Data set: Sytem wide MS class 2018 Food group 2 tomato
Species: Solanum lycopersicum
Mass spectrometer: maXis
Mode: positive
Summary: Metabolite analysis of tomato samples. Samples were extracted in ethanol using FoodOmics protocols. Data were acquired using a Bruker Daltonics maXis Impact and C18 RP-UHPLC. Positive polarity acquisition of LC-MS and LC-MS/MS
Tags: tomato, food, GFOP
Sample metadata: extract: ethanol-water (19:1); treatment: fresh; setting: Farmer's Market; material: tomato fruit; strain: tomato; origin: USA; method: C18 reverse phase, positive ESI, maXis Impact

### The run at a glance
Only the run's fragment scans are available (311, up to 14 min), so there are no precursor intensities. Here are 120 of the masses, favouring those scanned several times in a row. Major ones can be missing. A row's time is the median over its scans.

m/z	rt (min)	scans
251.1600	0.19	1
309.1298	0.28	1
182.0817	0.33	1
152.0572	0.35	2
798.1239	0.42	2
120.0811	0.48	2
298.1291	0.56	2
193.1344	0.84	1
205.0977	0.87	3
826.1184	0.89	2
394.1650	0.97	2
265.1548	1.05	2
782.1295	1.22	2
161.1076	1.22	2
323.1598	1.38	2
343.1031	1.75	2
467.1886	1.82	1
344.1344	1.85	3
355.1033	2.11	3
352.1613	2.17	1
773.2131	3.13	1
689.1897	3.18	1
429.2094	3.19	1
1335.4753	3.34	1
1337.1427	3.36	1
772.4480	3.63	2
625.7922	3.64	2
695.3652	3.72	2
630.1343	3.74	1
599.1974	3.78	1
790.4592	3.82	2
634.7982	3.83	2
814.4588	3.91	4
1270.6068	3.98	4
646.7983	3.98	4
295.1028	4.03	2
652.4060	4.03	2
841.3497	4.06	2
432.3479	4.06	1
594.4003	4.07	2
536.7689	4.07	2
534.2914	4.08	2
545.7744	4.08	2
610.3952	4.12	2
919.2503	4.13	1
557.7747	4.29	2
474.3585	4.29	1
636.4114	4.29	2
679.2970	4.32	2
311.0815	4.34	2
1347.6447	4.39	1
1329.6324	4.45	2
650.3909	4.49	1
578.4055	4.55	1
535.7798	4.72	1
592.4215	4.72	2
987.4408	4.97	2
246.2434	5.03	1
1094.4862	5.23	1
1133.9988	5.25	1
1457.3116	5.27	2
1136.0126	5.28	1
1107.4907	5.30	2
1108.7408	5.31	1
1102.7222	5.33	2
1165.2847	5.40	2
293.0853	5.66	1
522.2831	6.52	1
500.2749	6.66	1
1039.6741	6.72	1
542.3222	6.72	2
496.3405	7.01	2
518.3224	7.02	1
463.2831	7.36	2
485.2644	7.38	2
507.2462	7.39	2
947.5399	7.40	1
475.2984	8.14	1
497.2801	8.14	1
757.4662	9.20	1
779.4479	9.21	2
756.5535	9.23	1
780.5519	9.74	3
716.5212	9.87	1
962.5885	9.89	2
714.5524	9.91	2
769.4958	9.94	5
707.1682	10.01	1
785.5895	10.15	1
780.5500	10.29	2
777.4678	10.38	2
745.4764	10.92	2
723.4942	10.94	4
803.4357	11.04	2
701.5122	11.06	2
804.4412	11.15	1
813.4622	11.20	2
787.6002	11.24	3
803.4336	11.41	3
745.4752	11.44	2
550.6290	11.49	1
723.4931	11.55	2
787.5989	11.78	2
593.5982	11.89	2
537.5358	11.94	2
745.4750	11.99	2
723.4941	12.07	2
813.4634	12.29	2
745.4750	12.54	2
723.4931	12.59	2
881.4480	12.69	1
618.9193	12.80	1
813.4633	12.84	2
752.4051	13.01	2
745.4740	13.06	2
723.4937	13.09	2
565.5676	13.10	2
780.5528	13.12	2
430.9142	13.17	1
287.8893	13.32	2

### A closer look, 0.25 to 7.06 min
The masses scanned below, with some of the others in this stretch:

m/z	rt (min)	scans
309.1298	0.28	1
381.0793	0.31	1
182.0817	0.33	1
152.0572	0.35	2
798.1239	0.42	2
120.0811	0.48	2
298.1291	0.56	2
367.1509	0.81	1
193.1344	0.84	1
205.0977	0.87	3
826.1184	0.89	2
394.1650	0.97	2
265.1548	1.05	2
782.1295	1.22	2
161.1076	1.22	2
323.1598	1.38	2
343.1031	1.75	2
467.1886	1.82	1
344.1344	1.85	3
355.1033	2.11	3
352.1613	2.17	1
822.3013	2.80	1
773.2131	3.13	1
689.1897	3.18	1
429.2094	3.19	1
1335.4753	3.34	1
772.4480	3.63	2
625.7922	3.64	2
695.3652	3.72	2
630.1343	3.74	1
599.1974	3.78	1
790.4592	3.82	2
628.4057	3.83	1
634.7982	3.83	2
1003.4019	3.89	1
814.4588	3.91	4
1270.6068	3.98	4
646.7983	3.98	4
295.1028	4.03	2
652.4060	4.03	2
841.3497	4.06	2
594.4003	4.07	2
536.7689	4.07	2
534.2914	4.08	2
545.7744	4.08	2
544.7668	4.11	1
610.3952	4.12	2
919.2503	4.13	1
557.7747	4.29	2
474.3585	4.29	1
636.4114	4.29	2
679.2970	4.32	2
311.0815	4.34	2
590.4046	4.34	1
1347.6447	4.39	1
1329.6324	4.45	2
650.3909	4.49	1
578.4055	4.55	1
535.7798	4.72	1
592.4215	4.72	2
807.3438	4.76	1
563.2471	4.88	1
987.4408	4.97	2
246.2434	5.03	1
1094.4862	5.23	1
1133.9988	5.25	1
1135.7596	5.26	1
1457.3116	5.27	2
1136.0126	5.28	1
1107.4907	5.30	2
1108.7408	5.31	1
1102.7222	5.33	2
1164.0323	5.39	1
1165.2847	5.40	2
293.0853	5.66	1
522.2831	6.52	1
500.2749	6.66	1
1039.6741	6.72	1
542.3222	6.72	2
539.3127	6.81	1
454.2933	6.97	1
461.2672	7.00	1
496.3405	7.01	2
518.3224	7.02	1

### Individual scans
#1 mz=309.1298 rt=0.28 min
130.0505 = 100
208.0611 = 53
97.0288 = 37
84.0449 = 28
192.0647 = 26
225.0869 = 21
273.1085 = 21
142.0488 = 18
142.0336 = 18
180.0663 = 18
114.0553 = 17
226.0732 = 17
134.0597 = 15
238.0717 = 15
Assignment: Tentatively NC(=O)CCC(NCC(=O)C(O)C(O)C(O)CO)C(=O)O (C11H20N2O8, [M+H]+). Confidence 0.55. Likely class: Carboxylic acids and derivatives.
Assigned peaks: m/z 84.0449 C4H6NO+; m/z 97.0288 C5H5O2+; m/z 114.0553 C5H8NO2+; m/z 130.0505 C5H8NO3+; m/z 134.0597 C8H8NO+; m/z 180.0663 C9H10NO3+; m/z 208.0611 C10H10NO4+; m/z 225.0869 C10H13N2O4+; m/z 238.0717 C11H12NO5+; m/z 273.1085 C11H17N2O6+
Possible structures for C11H20N2O8 [M+H]+ (probability): NC(=O)CCC(NCC(=O)C(O)C(O)C(O)CO)C(=O)O (0.55); other (0.45)

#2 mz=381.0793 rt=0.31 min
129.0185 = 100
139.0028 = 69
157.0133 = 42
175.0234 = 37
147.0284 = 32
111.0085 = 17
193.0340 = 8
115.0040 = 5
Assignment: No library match. Formula candidates: C15H18NaO10+, score 0.31; C12H17N2O12+, score 0.27. Small ions: 111.0085 C5H3O3+.

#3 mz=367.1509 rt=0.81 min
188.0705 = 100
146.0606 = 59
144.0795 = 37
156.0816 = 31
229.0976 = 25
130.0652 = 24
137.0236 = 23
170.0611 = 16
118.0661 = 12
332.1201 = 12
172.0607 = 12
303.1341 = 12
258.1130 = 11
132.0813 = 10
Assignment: Tentatively 1-beta-D-Glucopyranosyl-L-tryptophan, NC(Cc1cn(C2OC(CO)C(O)C(O)C2O)c2ccccc12)C(=O)O (C17H22N2O7, [M+H]+). Confidence 0.70. Likely class: Nucleoside and nucleotide analogues.
Assigned peaks: m/z 118.0661 C8H8N+; m/z 130.0652 C9H8N+; m/z 132.0813 C9H10N+; m/z 137.0236 C7H5O3+; m/z 146.0606 C9H8NO+; m/z 156.0816 C11H10N+; m/z 170.0611 C11H8NO+; m/z 172.0607 C7H10NO4+; m/z 188.0705 C11H10NO2+; m/z 229.0976 C13H13N2O2+; m/z 258.1130 C15H16NO3+; m/z 303.1341 C16H19N2O4+
Possible structures for C17H22N2O7 [M+H]+ (probability): 1-beta-D-Glucopyranosyl-L-tryptophan, NC(Cc1cn(C2OC(CO)C(O)C(O)C2O)c2ccccc12)C(=O)O (0.70); Tryptophan 2-C-mannoside, NC(Cc1c(C2OC(CO)C(O)C(O)C2O)[nH]c2ccccc12)C(=O)O (0.09); other (0.21)

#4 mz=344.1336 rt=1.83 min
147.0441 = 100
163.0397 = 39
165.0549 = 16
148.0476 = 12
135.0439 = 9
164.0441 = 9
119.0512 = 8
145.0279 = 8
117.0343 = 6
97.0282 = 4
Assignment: Tentatively Coumaroyl Hexoside, O=C(C=Cc1ccc(O)cc1)OC1OC(CO)C(O)C(O)C1O or a related isomer (C15H18O8, [M+NH4]+). Confidence 0.55. Likely class: Cinnamic acids and derivatives.
Assigned peaks: m/z 97.0282 C5H5O2+; m/z 117.0343 C8H5O+; m/z 135.0439 C8H7O2+; m/z 145.0279 C9H5O2+; m/z 147.0441 C9H7O2+; m/z 163.0397 C9H7O3+; m/z 165.0549 C9H9O3+

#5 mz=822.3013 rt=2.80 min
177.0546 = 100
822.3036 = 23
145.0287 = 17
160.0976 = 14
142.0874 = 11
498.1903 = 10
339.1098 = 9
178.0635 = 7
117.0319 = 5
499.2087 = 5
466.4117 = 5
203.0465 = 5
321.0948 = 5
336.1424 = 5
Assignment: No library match. Formula: undetermined. Small ions: 160.0976 C7H14NO3+, 142.0874 C7H12NO2+.

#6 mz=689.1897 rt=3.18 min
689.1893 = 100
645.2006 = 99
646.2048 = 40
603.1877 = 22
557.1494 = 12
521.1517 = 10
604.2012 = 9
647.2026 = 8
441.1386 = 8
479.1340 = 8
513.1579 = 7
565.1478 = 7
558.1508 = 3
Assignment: C27H38NaO19+; most likely C27H38O19 as [M+Na]+. No structure assigned. Confidence 0.80. Likely class: Organooxygen compounds.
Assigned peaks: m/z 513.1579 C21H30NaO13+; m/z 557.1494 C22H30NaO15+; m/z 645.2006 C26H38NaO17+; m/z 689.1893 C27H38NaO19+ (precursor)

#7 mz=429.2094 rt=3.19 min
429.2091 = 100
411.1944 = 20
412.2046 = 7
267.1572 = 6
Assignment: C19H34NaO9+; most likely C19H34O9 as [M+Na]+. No structure assigned.

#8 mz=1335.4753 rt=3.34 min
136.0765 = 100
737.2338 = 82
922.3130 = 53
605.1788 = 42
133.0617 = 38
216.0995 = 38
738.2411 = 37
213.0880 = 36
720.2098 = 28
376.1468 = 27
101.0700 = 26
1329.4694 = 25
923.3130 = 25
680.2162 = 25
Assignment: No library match. Formula: undetermined. Small ions: 136.0765 C8H10NO+. Commonly read as 136.0765 (tyrosine immonium), though other structures fit.

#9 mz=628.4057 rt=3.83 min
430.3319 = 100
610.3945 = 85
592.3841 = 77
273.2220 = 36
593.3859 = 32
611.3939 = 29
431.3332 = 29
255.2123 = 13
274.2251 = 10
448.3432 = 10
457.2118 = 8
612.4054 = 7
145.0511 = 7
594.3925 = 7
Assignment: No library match. Formula: undetermined. Precursor loses H2O to 610.3945, 2 H2O to 592.3841.

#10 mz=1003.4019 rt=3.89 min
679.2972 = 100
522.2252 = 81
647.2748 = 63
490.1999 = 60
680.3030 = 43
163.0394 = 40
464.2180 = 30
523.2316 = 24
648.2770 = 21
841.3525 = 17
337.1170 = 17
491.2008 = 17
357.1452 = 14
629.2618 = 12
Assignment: Tentatively COC(=O)C1C(=O)c2c([nH]c(Cc3[nH]c(C=O)c(C)c3CCOC3OC(CO)C(O)C(O)C3O)c2C)C1c1[nH]c(CC2NC(=O)C(C(O)COC3OC(CO)C(O)C(O)C3O)=C2C)c(C)c1CCC(=O)O or a related isomer (C47H62N4O20, [M+H]+). Confidence 0.52. Likely class: Tetrapyrroles and derivatives.
Assigned peaks: m/z 163.0394 C9H7O3+; m/z 357.1452 C19H21N2O5+; m/z 464.2180 C26H30N3O5+; m/z 841.3525 C41H53N4O15+
Possible structures for C47H62N4O20 [M+H]+ (probability): COC(=O)C1C(=O)c2c([nH]c(Cc3[nH]c(C=O)c(C)c3CCOC3OC(CO)C(O)C(O)C3O)c2C)C1c1[nH]c(CC2NC(=O)C(C(O)COC3OC(CO)C(O)C(O)C3O)=C2C)c(C)c1CCC(=O)O (0.16); other (0.84)

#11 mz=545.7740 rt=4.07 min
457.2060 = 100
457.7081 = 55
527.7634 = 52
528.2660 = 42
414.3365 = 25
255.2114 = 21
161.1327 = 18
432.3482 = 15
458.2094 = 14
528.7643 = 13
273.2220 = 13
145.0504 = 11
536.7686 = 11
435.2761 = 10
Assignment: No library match. Formula: undetermined. Precursor loses H2O to 527.7634. Small ions: 161.1327 C12H17+.

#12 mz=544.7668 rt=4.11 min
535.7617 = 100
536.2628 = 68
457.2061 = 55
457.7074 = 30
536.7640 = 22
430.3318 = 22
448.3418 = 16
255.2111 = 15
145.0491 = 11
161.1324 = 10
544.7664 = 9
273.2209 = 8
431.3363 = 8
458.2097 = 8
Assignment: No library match. Formula: undetermined. Small ions: 161.1324 C12H17+.

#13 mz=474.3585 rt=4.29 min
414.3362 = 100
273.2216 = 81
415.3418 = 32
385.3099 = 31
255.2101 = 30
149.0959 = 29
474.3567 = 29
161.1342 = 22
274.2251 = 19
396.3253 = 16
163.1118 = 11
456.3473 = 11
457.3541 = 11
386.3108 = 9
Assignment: The ion is C29H48NO4+. Confidence 0.99. Likely class: Steroids and steroid derivatives.
Assigned peaks: m/z 149.0959 C10H13O+; m/z 163.1118 C11H15O+; m/z 255.2101 C19H27+; m/z 273.2216 C19H29O+; m/z 385.3099 C26H41O2+; m/z 414.3362 C27H44NO2+; m/z 456.3473 C29H46NO3+; m/z 457.3541 C29H47NO3+•; m/z 474.3567 C29H48NO4+ (precursor)

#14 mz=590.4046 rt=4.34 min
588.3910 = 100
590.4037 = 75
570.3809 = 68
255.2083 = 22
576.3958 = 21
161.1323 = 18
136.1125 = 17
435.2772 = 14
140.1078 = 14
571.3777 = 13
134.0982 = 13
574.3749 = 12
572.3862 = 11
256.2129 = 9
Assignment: C34H56NO7+; most likely C34H55NO7 as [M+H]+. No structure assigned.

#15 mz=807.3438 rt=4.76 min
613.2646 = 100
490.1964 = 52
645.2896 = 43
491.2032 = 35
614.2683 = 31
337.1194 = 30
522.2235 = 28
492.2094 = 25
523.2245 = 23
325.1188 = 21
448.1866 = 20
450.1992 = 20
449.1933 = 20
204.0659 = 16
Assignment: Tentatively C=CC1=C(C)C(Cc2[nH]c(C3c4[nH]c(Cc5[nH]c(C=O)c(C)c5CCOC5OC(CO)C(O)C(O)C5O)c(C)c4C(=O)C3C(=O)OC)c(CCC(=O)O)c2C)NC1=O or a related isomer (C41H50N4O13, [M+H]+). Confidence 0.50. Likely class: Tetrapyrroles and derivatives.
Assigned peaks: m/z 204.0659 C11H10NO3+; m/z 325.1188 C18H17N2O4+; m/z 448.1866 C25H26N3O5+; m/z 449.1933 C22H29N2O8+; m/z 450.1992 C19H32NO11+; m/z 491.2032 C24H31N2O9+; m/z 492.2094 C21H34NO12+; m/z 522.2235 C28H32N3O7+; m/z 645.2896 C34H45O12+

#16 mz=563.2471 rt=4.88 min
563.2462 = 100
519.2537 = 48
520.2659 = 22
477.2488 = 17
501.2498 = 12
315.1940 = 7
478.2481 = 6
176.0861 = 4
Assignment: Ion formula probably C27H40NaO11+. A better scan would help confirm this.

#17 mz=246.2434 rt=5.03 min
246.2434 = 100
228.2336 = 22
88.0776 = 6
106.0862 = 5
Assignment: The ion is C14H32NO2+. Confidence 1.00. Likely class: Fatty Acyls.
Assigned peaks: m/z 228.2336 C14H30NO+; m/z 246.2434 C14H32NO2+ (precursor)

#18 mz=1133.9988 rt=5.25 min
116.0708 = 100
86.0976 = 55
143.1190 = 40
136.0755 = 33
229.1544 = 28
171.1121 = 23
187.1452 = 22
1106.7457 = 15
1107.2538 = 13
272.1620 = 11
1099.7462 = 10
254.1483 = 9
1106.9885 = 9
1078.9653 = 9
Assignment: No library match. Formula: undetermined. Small ions: 143.1190 C7H15N2O+, 116.0708 C5H10NO2+.

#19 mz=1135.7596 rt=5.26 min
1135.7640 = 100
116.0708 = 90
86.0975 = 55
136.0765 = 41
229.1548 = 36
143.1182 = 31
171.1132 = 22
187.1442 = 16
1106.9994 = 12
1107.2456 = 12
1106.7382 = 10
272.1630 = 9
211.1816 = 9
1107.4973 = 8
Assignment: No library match. Formula: undetermined. Small ions: 136.0765 C8H10NO+, 116.0708 C5H10NO2+, 86.0975 C5H12N+. Commonly read as 136.0765 (tyrosine immonium), 86.0975 (leucine or isoleucine immonium), though other structures fit.

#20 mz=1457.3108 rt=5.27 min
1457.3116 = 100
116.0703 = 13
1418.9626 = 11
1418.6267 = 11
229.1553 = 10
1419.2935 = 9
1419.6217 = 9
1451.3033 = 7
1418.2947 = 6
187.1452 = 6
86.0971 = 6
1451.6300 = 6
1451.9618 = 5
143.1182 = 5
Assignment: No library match. Formula: undetermined. Small ions: 116.0703 C5H10NO2+, 86.0971 C5H12N+. Commonly read as 86.0971 (leucine or isoleucine immonium), though other structures fit.

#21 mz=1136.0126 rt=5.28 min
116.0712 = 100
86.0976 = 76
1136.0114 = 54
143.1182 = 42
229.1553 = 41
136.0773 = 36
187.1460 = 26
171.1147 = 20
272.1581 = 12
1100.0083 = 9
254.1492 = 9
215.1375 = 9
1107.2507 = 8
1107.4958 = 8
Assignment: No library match. Formula: undetermined. Small ions: 116.0712 C5H10NO2+, 86.0976 C5H12N+. Commonly read as 86.0976 (leucine or isoleucine immonium), though other structures fit.

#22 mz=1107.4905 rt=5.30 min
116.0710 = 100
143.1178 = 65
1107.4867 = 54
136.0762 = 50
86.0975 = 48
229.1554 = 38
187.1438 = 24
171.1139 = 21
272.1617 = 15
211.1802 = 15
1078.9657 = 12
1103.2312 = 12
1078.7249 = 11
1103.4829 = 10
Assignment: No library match. Formula: undetermined. Small ions: 136.0762 C8H10NO+, 116.0710 C5H10NO2+, 86.0975 C5H12N+. Commonly read as 136.0762 (tyrosine immonium), 86.0975 (leucine or isoleucine immonium), though other structures fit.

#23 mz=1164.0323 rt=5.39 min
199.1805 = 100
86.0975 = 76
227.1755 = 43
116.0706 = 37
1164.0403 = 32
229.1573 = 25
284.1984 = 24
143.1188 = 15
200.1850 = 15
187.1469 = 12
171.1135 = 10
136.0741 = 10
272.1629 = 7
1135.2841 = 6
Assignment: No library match. Formula: undetermined. Small ions: 143.1188 C7H15N2O+, 116.0706 C5H10NO2+, 86.0975 C5H12N+. Commonly read as 86.0975 (leucine or isoleucine immonium), though other structures fit.

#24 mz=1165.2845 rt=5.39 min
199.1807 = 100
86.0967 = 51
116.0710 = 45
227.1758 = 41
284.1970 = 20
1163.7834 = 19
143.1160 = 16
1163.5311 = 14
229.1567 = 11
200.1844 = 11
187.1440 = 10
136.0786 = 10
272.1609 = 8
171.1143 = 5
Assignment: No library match. Formula: undetermined. Small ions: 116.0710 C5H10NO2+, 86.0967 C5H12N+. Commonly read as 86.0967 (leucine or isoleucine immonium), though other structures fit.

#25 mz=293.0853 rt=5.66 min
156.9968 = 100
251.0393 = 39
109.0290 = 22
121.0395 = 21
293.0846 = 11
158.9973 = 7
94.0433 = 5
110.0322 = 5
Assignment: [M+H]+ of C15H16O4S: 4-((4-Isopropoxyphenyl)sulfonyl)phenol, CC(C)Oc1ccc(S(=O)(=O)c2ccc(O)cc2)cc1. Confidence 0.90. Likely class: Benzene and substituted derivatives.
Assigned peaks: m/z 109.0290 C6H5O2+; m/z 156.9968 C6H5O3S+ from *S(=O)(=O)c1ccc(O)cc1; m/z 251.0393 C12H11O4S+; m/z 293.0846 C15H17O4S+ (precursor)
Possible structures for C15H16O4S [M+H]+ (probability): 4-((4-Isopropoxyphenyl)sulfonyl)phenol, CC(C)Oc1ccc(S(=O)(=O)c2ccc(O)cc2)cc1 (0.90); other (0.10)

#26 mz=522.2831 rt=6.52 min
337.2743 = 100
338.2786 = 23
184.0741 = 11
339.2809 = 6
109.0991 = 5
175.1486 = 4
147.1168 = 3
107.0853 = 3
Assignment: A weak lead: LPS 18:2, C24H44NO9P, [M+H]+. Confidence 0.57.
Assigned peaks: m/z 175.1486 C13H19+; m/z 184.0741 C5H15NO4P+; m/z 337.2743 C21H37O3+

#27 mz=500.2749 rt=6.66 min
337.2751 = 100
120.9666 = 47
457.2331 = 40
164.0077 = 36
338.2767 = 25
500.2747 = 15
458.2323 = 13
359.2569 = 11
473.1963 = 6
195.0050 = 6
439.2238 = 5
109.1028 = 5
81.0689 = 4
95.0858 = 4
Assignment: Lipid LPE 18:2 (C23H44NO7P, [M+Na]+); chains and positions are not fixed. Confidence 0.92.
Assigned peaks: m/z 95.0858 C7H11+; m/z 337.2751 C21H37O3+; m/z 359.2569 C21H36NaO3+; m/z 439.2238 C21H37NaO6P+; m/z 457.2331 C21H39NaO7P+; m/z 500.2747 C23H44NNaO7P+ (precursor)

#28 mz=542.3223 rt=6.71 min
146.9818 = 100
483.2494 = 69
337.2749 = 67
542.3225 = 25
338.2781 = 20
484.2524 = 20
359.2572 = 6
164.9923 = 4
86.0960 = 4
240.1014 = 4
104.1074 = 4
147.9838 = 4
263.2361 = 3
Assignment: C26H50NNaO7P+; most likely C26H50NO7P as [M+Na]+. No structure assigned. Confidence 1.00. Likely class: Glycerophospholipids.
Assigned peaks: m/z 86.0960 C5H12N+; m/z 146.9818 C2H5NaO4P+; m/z 164.9923 C2H7NaO5P+; m/z 337.2749 C21H37O3+; m/z 483.2494 C23H41NaO7P+; m/z 542.3225 C26H50NNaO7P+ (precursor)

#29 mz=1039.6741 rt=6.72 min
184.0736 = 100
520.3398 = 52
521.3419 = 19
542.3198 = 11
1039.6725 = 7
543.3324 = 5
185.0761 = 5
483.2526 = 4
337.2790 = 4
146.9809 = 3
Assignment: Appears at about the same time as scan 28, and together they fit one molecule, C26H50NO7P, as [M+Na]+ there and [2M+H]+ here. That would make the ion C52H101N2O14P2+.
Assigned peaks: m/z 184.0736 C5H15NO4P+; m/z 1039.6725 C52H101N2O14P2+ (precursor)

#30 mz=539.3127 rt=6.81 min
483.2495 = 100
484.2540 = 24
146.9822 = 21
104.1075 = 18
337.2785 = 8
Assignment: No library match. Formula: undetermined. Precursor loses C4H8 to 483.2495. Small ions: 104.1075 C5H14NO+. Commonly read as 104.1075 (choline), though other structures fit.

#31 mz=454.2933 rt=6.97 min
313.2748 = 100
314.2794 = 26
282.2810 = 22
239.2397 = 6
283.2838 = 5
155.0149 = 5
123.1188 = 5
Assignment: lysophosphatidylethanolamine; LPE 16:0; C21H44NO7P; [M+H]+.
Assigned peaks: m/z 282.2810 C18H36NO+; m/z 313.2748 C19H37O3+

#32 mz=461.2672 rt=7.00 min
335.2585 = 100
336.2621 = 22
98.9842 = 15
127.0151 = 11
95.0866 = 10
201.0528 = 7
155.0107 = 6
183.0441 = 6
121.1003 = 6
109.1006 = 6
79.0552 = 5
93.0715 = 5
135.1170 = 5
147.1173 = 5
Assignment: C23H42O7P+; most likely C23H41O7P as [M+H]+. No structure assigned. Confidence 1.00. Likely class: Glycerophospholipids.
Assigned peaks: m/z 79.0552 C6H7+; m/z 95.0866 C7H11+; m/z 98.9842 H4O4P+; m/z 109.1006 C8H13+; m/z 127.0151 C2H8O4P+; m/z 135.1170 C10H15+; m/z 147.1173 C11H15+; m/z 155.0107 C3H8O5P+; m/z 183.0441 C12H7O2+; m/z 201.0528 C5H14O6P+; m/z 335.2585 C21H35O3+
Possible structures for C23H41O7P [M+H]+ (probability): CCC=CCC=CCC=CCCCCCCCC(=O)OCC(O)COP(=O)(O)OCC (0.44); CCC=CCC=CCC=CCCCCCCCC(=O)OC(CO)COP(=O)(O)OCC (in silico) (0.04); other (0.52)

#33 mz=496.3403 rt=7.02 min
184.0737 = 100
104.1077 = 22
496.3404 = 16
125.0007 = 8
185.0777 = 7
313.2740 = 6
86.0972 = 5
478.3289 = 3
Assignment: [M+H]+ of LPC 16:0, C24H50NO7P (rule-based lipid annotation).
Assigned peaks: m/z 86.0972 C5H12N+; m/z 104.1077 C5H14NO+; m/z 125.0007 C2H6O4P+; m/z 184.0737 C5H15NO4P+; m/z 313.2740 C19H37O3+; m/z 496.3404 C24H51NO7P+ (precursor)

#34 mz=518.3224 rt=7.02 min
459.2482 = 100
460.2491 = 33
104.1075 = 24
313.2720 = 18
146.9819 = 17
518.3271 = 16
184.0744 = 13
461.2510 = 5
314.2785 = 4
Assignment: Elutes with scan 33, and the two masses fit one molecule, C24H50NO7P, as [M+H]+ there and [M+Na]+ here. Lipid LPC 16:0 (C24H50NO7P, [M+Na]+); chains and positions are not fixed. Confidence 0.96.
Assigned peaks: m/z 104.1075 C5H14NO+; m/z 146.9819 C2H5NaO4P+; m/z 459.2482 C21H41NaO7P+; m/z 518.3271 C24H50NNaO7P+ (precursor)

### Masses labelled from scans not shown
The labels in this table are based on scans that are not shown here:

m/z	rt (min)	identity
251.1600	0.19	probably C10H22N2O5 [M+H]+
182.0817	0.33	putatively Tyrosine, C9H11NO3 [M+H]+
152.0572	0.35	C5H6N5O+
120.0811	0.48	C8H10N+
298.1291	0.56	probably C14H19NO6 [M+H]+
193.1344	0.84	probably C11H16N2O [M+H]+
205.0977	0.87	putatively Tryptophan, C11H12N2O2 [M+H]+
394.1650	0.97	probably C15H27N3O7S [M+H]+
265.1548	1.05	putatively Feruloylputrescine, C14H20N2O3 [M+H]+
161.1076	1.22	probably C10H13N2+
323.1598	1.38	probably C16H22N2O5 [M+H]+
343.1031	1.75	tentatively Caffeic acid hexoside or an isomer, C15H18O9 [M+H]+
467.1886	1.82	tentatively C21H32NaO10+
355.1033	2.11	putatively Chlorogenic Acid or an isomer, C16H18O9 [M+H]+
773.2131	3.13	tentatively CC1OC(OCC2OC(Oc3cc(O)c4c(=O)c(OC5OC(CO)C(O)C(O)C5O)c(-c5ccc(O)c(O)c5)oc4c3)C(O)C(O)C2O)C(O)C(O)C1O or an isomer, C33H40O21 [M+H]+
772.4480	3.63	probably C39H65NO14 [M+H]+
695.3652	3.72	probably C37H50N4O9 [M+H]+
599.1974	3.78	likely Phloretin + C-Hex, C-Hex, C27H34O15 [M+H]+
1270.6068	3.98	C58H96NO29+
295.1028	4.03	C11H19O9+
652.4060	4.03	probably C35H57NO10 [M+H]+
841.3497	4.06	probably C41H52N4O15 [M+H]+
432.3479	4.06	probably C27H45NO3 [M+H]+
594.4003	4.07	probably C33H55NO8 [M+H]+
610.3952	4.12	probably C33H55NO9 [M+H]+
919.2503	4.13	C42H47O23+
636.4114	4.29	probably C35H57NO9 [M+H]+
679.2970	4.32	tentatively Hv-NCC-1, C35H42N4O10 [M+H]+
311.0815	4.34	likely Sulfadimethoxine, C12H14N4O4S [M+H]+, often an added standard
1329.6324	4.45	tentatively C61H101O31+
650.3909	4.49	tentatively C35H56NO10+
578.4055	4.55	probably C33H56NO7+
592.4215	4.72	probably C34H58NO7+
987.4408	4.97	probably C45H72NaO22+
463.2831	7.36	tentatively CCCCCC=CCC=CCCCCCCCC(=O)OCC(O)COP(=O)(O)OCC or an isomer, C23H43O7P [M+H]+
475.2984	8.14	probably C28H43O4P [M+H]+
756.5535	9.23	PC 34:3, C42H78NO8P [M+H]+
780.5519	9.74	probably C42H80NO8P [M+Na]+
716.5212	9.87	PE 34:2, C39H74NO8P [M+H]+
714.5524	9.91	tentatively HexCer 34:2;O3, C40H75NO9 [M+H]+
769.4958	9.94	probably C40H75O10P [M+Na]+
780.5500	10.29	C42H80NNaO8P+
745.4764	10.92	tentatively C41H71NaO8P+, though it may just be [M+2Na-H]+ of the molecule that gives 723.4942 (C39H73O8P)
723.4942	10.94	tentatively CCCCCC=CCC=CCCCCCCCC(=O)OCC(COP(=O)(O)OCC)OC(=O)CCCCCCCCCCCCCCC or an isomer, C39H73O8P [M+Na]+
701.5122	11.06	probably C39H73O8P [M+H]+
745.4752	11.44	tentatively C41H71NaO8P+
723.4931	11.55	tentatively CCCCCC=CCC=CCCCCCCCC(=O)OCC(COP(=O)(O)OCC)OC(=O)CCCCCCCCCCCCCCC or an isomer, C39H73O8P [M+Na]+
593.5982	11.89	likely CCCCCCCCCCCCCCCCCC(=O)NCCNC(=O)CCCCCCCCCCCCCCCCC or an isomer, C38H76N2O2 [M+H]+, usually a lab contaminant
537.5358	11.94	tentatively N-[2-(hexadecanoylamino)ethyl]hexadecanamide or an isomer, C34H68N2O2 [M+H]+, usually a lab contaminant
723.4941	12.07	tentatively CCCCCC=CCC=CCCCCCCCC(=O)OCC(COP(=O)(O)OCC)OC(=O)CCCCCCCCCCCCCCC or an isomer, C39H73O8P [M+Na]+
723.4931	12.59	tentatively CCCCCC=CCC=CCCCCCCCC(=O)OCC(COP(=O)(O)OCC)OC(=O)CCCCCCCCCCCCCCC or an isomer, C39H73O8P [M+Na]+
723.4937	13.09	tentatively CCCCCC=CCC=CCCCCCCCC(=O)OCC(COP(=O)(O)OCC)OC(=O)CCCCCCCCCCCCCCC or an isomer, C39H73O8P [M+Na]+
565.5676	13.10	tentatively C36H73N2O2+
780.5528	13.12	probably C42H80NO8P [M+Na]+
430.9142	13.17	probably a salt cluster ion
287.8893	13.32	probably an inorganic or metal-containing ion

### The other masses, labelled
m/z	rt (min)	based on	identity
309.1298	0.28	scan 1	tentatively NC(=O)CCC(NCC(=O)C(O)C(O)C(O)CO)C(=O)O, C11H20N2O8 [M+H]+
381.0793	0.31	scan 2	unassigned
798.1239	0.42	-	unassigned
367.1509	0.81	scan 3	tentatively 1-beta-D-Glucopyranosyl-L-tryptophan, C17H22N2O7 [M+H]+
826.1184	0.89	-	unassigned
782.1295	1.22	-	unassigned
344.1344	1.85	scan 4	tentatively Coumaroyl Hexoside or an isomer, C15H18O8 [M+NH4]+
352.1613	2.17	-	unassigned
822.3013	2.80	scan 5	unassigned
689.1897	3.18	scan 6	probably C27H38O19 [M+Na]+
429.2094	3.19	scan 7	probably C19H34O9 [M+Na]+
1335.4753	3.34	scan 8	unassigned
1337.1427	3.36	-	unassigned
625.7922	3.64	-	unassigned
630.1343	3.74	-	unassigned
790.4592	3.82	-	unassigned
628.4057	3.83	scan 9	unassigned
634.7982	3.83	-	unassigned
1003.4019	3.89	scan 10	tentatively COC(=O)C1C(=O)c2c([nH]c(Cc3[nH]c(C=O)c(C)c3CCOC3OC(CO)C(O)C(O)C3O)c2C)C1c1[nH]c(CC2NC(=O)C(C(O)COC3OC(CO)C(O)C(O)C3O)=C2C)c(C)c1CCC(=O)O or an isomer, C47H62N4O20 [M+H]+
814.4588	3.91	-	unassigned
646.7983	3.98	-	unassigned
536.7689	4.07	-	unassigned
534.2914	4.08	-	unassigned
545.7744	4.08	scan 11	unassigned
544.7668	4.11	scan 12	unassigned
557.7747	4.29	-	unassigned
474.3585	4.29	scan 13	C29H48NO4+
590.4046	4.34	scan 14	probably C34H55NO7 [M+H]+
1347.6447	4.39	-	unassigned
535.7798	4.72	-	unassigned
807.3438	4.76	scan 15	tentatively C=CC1=C(C)C(Cc2[nH]c(C3c4[nH]c(Cc5[nH]c(C=O)c(C)c5CCOC5OC(CO)C(O)C(O)C5O)c(C)c4C(=O)C3C(=O)OC)c(CCC(=O)O)c2C)NC1=O or an isomer, C41H50N4O13 [M+H]+
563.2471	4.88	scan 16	tentatively C27H40NaO11+
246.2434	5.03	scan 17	C14H32NO2+
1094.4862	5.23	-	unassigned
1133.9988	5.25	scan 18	unassigned
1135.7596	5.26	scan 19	unassigned
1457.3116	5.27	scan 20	unassigned
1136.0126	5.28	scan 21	unassigned
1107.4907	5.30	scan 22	unassigned
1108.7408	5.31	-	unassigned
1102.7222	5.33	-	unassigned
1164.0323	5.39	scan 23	unassigned
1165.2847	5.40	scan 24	unassigned
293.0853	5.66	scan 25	4-((4-Isopropoxyphenyl)sulfonyl)phenol, C15H16O4S [M+H]+, usually a lab contaminant
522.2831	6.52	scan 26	tentatively LPS 18:2, C24H44NO9P [M+H]+
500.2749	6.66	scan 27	LPE 18:2, C23H44NO7P [M+Na]+
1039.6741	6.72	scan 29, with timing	probably [2M+H]+ of the molecule that gives 542.3222 (C26H50NO7P)
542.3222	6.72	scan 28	probably C26H50NO7P [M+Na]+
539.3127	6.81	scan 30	unassigned
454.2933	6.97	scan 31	LPE 16:0, C21H44NO7P [M+H]+
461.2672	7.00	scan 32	probably C23H41O7P [M+H]+
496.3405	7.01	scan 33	LPC 16:0, C24H50NO7P [M+H]+
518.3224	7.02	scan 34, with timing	probably [M+Na]+ of the molecule that gives 496.3405 (LPC 16:0)
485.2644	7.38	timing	probably [M+Na]+ of the molecule that gives 463.2831 (tentatively CCCCCC=CCC=CCCCCCCCC(=O)OCC(O)COP(=O)(O)OCC or an isomer)
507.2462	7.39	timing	probably [M+2Na-H]+ of the molecule that gives 463.2831 (tentatively CCCCCC=CCC=CCCCCCCCC(=O)OCC(O)COP(=O)(O)OCC or an isomer)
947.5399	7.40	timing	probably [2M+Na]+ of the molecule that gives 463.2831 (tentatively CCCCCC=CCC=CCCCCCCCC(=O)OCC(O)COP(=O)(O)OCC or an isomer)
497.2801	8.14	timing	probably [M+Na]+ of the molecule that gives 475.2984 (C28H43O4P)
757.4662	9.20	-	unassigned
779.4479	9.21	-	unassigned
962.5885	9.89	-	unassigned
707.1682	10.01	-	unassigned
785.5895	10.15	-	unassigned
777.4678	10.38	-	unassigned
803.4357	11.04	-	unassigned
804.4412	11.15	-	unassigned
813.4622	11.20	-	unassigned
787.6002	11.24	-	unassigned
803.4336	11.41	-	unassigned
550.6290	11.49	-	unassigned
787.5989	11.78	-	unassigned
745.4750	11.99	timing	probably [M+2Na-H]+ of the molecule that gives 723.4941 (C39H73O8P)
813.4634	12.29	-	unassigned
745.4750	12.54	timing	probably [M+2Na-H]+ of the molecule that gives 723.4931 (C39H73O8P)
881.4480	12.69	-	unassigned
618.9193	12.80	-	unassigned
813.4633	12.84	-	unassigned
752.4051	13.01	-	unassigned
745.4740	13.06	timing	probably [M+2Na-H]+ of the molecule that gives 723.4937 (C39H73O8P)

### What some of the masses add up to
- At 6.72 min, 2 masses probably come from one molecule, C26H50NO7P: 542.3222 [M+Na]+ and 1039.6741 [2M+H]+.
- At 7.01 min, 2 masses probably come from one molecule, LPC 16:0 (C24H50NO7P): 496.3405 [M+H]+ and 518.3224 [M+Na]+.
- At 7.36 min, 4 masses probably come from one molecule, tentatively CCCCCC=CCC=CCCCCCCCC(=O)OCC(O)COP(=O)(O)OCC or an isomer (C23H43O7P): 463.2831 [M+H]+, 485.2644 [M+Na]+, 507.2462 [M+2Na-H]+ and 947.5399 [2M+Na]+.
- At 8.14 min, 2 masses probably come from one molecule, C28H43O4P: 475.2984 [M+H]+ and 497.2801 [M+Na]+.
- At 12.07 min, 2 masses probably come from one molecule, tentatively CCCCCC=CCC=CCCCCCCCC(=O)OCC(COP(=O)(O)OCC)OC(=O)CCCCCCCCCCCCCCC or an isomer (C39H73O8P): 723.4941 [M+Na]+ and 745.4750 [M+2Na-H]+.
- At 12.59 min, 2 masses probably come from one molecule, tentatively CCCCCC=CCC=CCCCCCCCC(=O)OCC(COP(=O)(O)OCC)OC(=O)CCCCCCCCCCCCCCC or an isomer (C39H73O8P): 723.4931 [M+Na]+ and 745.4750 [M+2Na-H]+.
- At 13.09 min, 2 masses probably come from one molecule, tentatively CCCCCC=CCC=CCCCCCCCC(=O)OCC(COP(=O)(O)OCC)OC(=O)CCCCCCCCCCCCCCC or an isomer (C39H73O8P): 723.4937 [M+Na]+ and 745.4740 [M+2Na-H]+.